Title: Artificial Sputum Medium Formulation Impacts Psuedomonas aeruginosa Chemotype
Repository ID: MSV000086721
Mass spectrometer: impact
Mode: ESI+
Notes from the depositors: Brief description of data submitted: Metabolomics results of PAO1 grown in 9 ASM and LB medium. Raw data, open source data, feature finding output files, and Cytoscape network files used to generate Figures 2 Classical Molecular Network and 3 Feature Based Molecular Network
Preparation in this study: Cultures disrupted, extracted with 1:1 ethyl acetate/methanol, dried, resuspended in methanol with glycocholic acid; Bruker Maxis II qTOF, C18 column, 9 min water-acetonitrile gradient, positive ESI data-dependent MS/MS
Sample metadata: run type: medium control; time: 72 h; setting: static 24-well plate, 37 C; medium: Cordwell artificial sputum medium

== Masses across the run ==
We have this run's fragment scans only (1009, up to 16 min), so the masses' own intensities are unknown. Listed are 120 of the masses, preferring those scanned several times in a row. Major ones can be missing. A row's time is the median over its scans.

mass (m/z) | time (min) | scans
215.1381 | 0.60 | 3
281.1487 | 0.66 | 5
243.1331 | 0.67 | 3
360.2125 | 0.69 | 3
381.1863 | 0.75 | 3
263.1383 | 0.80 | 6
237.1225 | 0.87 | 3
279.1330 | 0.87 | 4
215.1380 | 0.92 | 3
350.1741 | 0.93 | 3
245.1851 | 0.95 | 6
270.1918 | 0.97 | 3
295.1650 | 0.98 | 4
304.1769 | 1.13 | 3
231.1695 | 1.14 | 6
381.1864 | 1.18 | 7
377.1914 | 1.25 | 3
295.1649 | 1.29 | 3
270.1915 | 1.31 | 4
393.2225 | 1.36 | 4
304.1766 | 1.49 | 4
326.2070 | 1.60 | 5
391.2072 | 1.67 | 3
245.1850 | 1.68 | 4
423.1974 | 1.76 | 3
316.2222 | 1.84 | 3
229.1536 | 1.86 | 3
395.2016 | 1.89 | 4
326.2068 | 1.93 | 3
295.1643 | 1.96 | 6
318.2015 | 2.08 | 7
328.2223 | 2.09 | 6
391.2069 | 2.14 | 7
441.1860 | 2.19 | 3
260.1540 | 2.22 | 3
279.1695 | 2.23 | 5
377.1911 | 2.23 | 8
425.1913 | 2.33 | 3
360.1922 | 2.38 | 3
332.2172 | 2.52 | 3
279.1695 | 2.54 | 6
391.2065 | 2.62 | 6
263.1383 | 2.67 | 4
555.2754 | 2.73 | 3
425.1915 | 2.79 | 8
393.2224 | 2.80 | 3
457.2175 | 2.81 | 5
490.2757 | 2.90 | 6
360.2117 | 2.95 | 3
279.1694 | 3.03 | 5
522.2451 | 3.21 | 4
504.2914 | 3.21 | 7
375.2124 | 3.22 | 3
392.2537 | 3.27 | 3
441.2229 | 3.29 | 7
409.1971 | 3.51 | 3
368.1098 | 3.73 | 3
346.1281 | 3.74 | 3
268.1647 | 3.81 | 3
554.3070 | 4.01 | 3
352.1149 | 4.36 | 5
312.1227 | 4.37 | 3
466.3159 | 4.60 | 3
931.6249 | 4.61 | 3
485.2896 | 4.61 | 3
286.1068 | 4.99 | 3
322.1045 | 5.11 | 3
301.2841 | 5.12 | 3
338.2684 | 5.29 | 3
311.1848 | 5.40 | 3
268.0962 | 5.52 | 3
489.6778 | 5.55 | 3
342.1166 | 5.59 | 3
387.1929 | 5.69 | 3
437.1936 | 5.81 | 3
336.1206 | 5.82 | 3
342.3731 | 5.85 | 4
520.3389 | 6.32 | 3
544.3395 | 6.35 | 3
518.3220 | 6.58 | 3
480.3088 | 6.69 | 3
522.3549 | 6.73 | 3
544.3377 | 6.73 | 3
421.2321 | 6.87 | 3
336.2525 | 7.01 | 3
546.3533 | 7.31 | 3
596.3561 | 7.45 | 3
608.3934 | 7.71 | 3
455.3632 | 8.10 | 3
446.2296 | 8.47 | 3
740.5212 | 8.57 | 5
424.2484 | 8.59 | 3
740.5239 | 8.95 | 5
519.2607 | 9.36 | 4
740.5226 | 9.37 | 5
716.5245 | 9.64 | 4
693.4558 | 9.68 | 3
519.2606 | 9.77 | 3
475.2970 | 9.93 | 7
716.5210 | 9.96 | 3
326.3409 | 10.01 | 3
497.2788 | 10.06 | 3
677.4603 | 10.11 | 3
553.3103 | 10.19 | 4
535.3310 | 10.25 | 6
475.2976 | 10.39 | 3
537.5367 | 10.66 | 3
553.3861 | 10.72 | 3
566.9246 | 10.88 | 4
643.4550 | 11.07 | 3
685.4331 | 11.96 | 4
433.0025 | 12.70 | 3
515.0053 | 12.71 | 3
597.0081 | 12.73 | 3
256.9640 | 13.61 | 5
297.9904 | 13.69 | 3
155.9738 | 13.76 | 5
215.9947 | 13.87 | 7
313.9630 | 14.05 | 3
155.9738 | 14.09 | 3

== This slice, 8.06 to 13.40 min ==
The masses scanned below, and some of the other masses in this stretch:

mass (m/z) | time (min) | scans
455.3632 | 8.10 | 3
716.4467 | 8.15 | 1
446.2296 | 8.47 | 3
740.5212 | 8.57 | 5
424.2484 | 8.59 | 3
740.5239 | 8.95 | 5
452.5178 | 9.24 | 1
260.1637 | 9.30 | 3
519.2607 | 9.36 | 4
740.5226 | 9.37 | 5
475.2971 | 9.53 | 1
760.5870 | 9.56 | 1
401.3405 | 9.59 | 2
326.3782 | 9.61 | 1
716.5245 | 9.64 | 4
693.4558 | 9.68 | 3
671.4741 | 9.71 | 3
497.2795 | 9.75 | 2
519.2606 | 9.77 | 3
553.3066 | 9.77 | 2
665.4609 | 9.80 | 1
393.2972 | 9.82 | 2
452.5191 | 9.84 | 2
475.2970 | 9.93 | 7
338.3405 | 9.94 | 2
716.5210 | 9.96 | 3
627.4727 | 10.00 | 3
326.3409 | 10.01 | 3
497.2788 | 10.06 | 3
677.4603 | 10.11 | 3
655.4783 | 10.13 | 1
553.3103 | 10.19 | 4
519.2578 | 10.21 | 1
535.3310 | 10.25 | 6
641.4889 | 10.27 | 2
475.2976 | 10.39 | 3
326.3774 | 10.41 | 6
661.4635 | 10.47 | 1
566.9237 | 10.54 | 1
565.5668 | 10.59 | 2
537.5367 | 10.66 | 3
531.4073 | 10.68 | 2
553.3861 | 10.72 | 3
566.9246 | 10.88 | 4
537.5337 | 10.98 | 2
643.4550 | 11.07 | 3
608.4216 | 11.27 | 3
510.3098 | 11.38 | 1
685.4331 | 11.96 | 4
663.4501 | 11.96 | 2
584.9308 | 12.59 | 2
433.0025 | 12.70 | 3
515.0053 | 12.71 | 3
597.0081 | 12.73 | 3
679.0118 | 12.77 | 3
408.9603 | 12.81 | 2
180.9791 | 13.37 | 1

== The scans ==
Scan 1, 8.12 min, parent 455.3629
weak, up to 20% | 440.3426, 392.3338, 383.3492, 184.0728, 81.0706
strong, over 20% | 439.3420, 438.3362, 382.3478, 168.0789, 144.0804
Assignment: Tentative composition C29H47N2O2+. A better scan would help confirm this.
Peak assignments: 81.0706: C6H9+ | 144.0804: C10H10N+ | 382.3478: C27H44N+ | 438.3362: C29H44NO2+

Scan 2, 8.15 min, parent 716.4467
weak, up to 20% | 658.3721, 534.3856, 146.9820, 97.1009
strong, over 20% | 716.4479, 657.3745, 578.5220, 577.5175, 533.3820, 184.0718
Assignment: Tentative composition C35H68NNaO10P+.

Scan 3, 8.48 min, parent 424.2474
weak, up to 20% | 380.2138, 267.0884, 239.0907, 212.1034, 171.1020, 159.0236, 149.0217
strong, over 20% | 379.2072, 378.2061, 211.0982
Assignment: Neutral losses: C2H6O to 378.2061. Low-mass fragments fit 171.1020 C9H15O3+. Formula: undetermined. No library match.

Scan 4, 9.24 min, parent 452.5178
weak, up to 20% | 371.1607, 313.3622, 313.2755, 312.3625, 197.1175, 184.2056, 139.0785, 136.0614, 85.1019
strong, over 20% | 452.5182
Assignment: Ion C31H66N+, likely [M]+ of C31H66N; structure open.
Chance of each structure for C31H66N [M]+: 44% tris-decyl(methyl)azanium, CCCCCCCCCC[N+](C)(CCCCCCCCCC)CCCCCCCCCC | 6% decyl(triheptyl)azanium, CCCCCCCCCC[N+](CCCCCCC)(CCCCCCC)CCCCCCC | 3% methyl-tris(8-methylnonyl)azanium, CC(C)CCCCCCC[N+](C)(CCCCCCCC(C)C)CCCCCCCC(C)C | 47% not listed
Peak assignments: 85.1019: C6H13+ | 184.2056: C12H26N+ | 312.3625: C21H46N+ | 452.5182: C31H66N+ precursor

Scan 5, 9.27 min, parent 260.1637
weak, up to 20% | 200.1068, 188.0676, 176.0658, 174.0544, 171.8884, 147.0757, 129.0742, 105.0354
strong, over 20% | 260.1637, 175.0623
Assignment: [M+H]+ of C16H21NO2, probably 2-heptyl-3-hydroxy-4(1H)-Quinolone, CCCCCCCc1nc2ccccc2c(O)c1O. A better scan would help confirm this.
Chance of each structure for C16H21NO2 [M+H]+: 76% 2-heptyl-3-hydroxy-4(1H)-Quinolone, CCCCCCCc1nc2ccccc2c(O)c1O | 24% not listed
Peak assignments: 174.0544: C10H8NO2+ (*Cc1nc2ccccc2c(O)c1O) | 175.0623: C10H9NO2+• | 200.1068: C13H14NO+ | 260.1637: C16H22NO2+ precursor

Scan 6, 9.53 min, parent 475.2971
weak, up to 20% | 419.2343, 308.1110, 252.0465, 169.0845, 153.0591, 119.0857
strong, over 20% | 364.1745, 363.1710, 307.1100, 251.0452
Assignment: Ion C28H44O4P+, likely [M+H]+ of C28H43O4P; structure open.
Peak assignments: 119.0857: C9H11+ | 251.0452: C12H12O4P+ | 307.1100: C16H20O4P+ | 363.1710: C20H28O4P+ | 419.2343: C24H36O4P+

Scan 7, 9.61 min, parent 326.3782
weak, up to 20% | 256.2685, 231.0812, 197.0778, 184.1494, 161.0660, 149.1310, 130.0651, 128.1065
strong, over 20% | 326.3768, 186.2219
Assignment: [M]+ of C22H48N; a weak lead is Didecyl-dimethylammonium, CCCCCCCCCC[N+](C)(C)CCCCCCCCCC or something close to it.

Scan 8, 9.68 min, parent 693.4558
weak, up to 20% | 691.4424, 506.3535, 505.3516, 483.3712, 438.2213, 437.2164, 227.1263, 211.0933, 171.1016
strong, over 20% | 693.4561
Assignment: Tentative composition C37H66NaO10+.
Peak assignments: 171.1016: C9H15O3+ | 211.0933: C9H16NaO4+ | 227.1263: C12H19O4+ | 693.4561: C37H66NaO10+ precursor

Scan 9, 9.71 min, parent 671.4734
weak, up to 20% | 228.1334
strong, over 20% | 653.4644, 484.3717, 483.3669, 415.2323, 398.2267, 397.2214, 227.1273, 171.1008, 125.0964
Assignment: Tentative composition C37H67O10+.
Peak assignments: 125.0964: C8H13O+ | 171.1008: C9H15O3+ | 227.1273: C12H19O4+ | 397.2214: C21H33O7+ | 415.2323: C21H35O8+ | 483.3669: C28H51O6+ | 653.4644: C37H65O9+

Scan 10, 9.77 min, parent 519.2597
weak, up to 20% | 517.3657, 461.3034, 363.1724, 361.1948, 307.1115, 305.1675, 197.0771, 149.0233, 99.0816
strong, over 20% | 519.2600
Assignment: Tentative composition C24H40N4NaO5S+. Another ion of the same compound would help confirm this.
Peak assignments: 149.0233: C8H5O3+ | 305.1675: C17H25N2OS+ | 307.1115: C15H19N2O3S+ | 519.2600: C24H40N4NaO5S+ precursor

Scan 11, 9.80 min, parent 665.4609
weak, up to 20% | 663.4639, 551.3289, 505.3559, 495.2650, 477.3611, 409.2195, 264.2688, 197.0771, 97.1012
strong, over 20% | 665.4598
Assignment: Tentative composition C36H66NaO9+. This spectrum alone may not be enough to confirm it.

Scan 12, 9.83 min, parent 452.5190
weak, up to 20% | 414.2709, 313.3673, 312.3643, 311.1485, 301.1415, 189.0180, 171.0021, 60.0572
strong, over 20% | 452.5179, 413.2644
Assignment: Tentative composition C31H66N+.

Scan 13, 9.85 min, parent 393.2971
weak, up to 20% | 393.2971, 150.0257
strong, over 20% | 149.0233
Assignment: Composition C22H42NaO4+; not identified further. A better scan would help confirm this.

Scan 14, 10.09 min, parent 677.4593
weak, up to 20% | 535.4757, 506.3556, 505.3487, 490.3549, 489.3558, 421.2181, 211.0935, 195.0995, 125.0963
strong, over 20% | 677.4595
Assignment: Tentative composition C37H66NaO9+.
Peak assignments: 125.0963: C8H13O+ | 195.0995: C9H16NaO3+ | 211.0935: C9H16NaO4+ | 421.2181: C21H34NaO7+ | 677.4595: C37H66NaO9+ precursor

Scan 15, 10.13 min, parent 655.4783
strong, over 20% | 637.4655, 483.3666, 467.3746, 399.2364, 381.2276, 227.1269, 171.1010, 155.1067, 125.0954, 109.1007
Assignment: Tentative composition C37H67O9+.
Peak assignments: 109.1007: C8H13+ | 125.0954: C8H13O+ | 155.1067: C9H15O2+ | 171.1010: C9H15O3+ | 227.1269: C12H19O4+ | 381.2276: C21H33O6+ | 399.2364: C21H35O7+ | 467.3746: C28H51O5+ | 483.3666: C28H51O6+ | 637.4655: C37H65O8+

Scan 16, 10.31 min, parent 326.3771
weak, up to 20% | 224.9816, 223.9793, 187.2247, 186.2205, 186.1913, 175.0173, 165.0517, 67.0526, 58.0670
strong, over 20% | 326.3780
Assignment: [M]+ of C22H48N; a weak lead is Didecyl-dimethylammonium, CCCCCCCCCC[N+](C)(C)CCCCCCCCCC or something close to it.

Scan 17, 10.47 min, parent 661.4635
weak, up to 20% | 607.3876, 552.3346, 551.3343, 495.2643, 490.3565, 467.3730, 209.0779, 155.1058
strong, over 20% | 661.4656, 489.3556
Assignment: Tentative composition C37H66NaO8+. A better scan would help confirm this.

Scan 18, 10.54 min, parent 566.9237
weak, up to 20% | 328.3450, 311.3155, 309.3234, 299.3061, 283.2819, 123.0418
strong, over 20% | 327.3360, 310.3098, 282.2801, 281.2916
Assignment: Formula: undetermined. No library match.

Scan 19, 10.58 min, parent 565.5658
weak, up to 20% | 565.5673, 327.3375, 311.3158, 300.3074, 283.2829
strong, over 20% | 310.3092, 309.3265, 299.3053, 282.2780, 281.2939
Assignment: Likely N-[2-(hexadecanoylamino)ethyl]octadecanamide, CCCCCCCCCCCCCCCCCC(=O)NCCNC(=O)CCCCCCCCCCCCCCC or a close isomer (C36H72N2O2, [M+H]+).
Peak assignments: 281.2939: C18H37N2+ | 282.2780: C18H36NO+ | 299.3053: C18H39N2O+ | 309.3265: C20H41N2+ | 310.3092: C20H40NO+ | 327.3375: C20H43N2O+ | 565.5673: C36H73N2O2+ precursor

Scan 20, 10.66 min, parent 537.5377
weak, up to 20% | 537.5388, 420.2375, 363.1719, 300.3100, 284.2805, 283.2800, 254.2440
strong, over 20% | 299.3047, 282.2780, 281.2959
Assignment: [M+H]+ of C34H68N2O2; a weak lead is N-[2-(hexadecanoylamino)ethyl]hexadecanamide, CCCCCCCCCCCCCCCC(=O)NCCNC(=O)CCCCCCCCCCCCCCC or something close to it.
Peak assignments: 281.2959: C18H37N2+ | 282.2780: C18H36NO+ | 299.3047: C18H39N2O+ | 537.5388: C34H69N2O2+ precursor

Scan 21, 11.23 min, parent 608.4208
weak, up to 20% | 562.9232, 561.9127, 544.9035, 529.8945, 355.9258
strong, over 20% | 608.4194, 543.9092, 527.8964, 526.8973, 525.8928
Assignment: Tentative composition C36H60NNaO3P+. Another ion of the same compound would help confirm this. Some main peaks are unassigned, so the spectrum may be mixed.

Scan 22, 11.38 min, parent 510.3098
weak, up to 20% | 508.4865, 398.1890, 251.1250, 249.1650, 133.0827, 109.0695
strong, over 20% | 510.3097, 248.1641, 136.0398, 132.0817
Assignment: Ion C33H40N3O2+, likely [M+H]+ of C33H39N3O2; structure open. A better scan would help confirm this.
Peak assignments: 136.0398: C7H6NO2+ | 248.1641: C15H22NO2+ | 510.3097: C33H40N3O2+ precursor

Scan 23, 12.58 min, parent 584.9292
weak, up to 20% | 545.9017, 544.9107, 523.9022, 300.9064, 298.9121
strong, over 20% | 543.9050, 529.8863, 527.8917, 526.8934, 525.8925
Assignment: Reads as inorganic or metal-containing ion.

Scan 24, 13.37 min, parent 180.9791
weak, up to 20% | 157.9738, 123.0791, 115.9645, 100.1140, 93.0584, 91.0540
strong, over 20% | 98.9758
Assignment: Reads as inorganic or metal-containing ion.

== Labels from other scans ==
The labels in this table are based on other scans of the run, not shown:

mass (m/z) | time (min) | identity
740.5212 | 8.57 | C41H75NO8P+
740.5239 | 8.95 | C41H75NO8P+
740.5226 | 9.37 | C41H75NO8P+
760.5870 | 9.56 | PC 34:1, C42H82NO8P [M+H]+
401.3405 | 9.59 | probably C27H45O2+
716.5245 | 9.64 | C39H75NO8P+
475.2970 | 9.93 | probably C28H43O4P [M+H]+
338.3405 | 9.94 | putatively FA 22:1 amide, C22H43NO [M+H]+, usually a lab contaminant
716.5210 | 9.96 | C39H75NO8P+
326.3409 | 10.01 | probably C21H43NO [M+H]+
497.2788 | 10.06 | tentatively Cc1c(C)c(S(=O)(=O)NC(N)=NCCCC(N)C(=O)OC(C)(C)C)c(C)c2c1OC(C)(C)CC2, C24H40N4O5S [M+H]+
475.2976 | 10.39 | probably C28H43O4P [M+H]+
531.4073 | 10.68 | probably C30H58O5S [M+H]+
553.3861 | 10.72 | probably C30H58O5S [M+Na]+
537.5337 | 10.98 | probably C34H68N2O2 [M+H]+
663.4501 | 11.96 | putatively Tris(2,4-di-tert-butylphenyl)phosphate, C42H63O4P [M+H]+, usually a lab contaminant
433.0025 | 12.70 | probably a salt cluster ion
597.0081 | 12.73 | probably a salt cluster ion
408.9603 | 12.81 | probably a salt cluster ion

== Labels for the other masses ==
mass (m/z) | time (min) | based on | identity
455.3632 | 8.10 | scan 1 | tentatively C29H47N2O2+
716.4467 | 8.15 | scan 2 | tentatively C35H68NNaO10P+
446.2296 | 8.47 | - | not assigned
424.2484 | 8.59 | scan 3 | not assigned
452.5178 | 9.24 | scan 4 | probably C31H66N [M]+
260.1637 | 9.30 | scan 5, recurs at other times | likely 2-heptyl-3-hydroxy-4(1H)-Quinolone, C16H21NO2 [M+H]+ (perhaps background, or a peak's tail)
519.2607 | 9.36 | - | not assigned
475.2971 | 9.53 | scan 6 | probably C28H43O4P [M+H]+
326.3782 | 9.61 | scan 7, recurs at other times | tentatively Didecyl-dimethylammonium or an isomer, C22H48N [M]+, usually a lab contaminant (perhaps background, or a peak's tail)
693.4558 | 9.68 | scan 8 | tentatively C37H66NaO10+
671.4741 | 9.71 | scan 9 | tentatively C37H67O10+
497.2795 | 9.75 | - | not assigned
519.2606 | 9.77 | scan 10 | tentatively C24H40N4NaO5S+
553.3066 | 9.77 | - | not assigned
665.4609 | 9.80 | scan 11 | tentatively C36H66NaO9+
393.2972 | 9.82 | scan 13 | probably C22H42NaO4+
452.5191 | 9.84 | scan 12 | tentatively C31H66N+
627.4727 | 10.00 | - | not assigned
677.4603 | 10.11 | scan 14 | tentatively C37H66NaO9+
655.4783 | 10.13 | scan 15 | tentatively C37H67O9+
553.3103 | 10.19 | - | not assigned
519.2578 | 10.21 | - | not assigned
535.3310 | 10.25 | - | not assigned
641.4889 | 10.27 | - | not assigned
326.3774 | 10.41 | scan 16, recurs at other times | tentatively Didecyl-dimethylammonium or an isomer, C22H48N [M]+, usually a lab contaminant (perhaps background, or a peak's tail)
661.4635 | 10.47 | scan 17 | tentatively C37H66NaO8+
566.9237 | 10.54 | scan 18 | not assigned
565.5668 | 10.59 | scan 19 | likely N-[2-(hexadecanoylamino)ethyl]octadecanamide or an isomer, C36H72N2O2 [M+H]+, usually a lab contaminant
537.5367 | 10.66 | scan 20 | tentatively N-[2-(hexadecanoylamino)ethyl]hexadecanamide or an isomer, C34H68N2O2 [M+H]+, usually a lab contaminant
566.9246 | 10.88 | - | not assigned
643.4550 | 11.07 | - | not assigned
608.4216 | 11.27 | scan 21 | tentatively C36H60NNaO3P+ (the spectrum may be mixed)
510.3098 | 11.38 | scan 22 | probably C33H39N3O2 [M+H]+
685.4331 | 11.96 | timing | probably [M+Na]+ of the molecule that gives 663.4501 (putatively Tris(2,4-di-tert-butylphenyl)phosphate), usually a lab contaminant
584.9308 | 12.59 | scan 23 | probably an inorganic or metal-containing ion
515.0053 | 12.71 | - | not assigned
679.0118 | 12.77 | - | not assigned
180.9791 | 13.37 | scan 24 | probably an inorganic or metal-containing ion

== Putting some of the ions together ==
- At 11.96 min, 2 masses probably come from one molecule, putatively Tris(2,4-di-tert-butylphenyl)phosphate (C42H63O4P), usually a lab contaminant: 663.4501 [M+H]+ and 685.4331 [M+Na]+.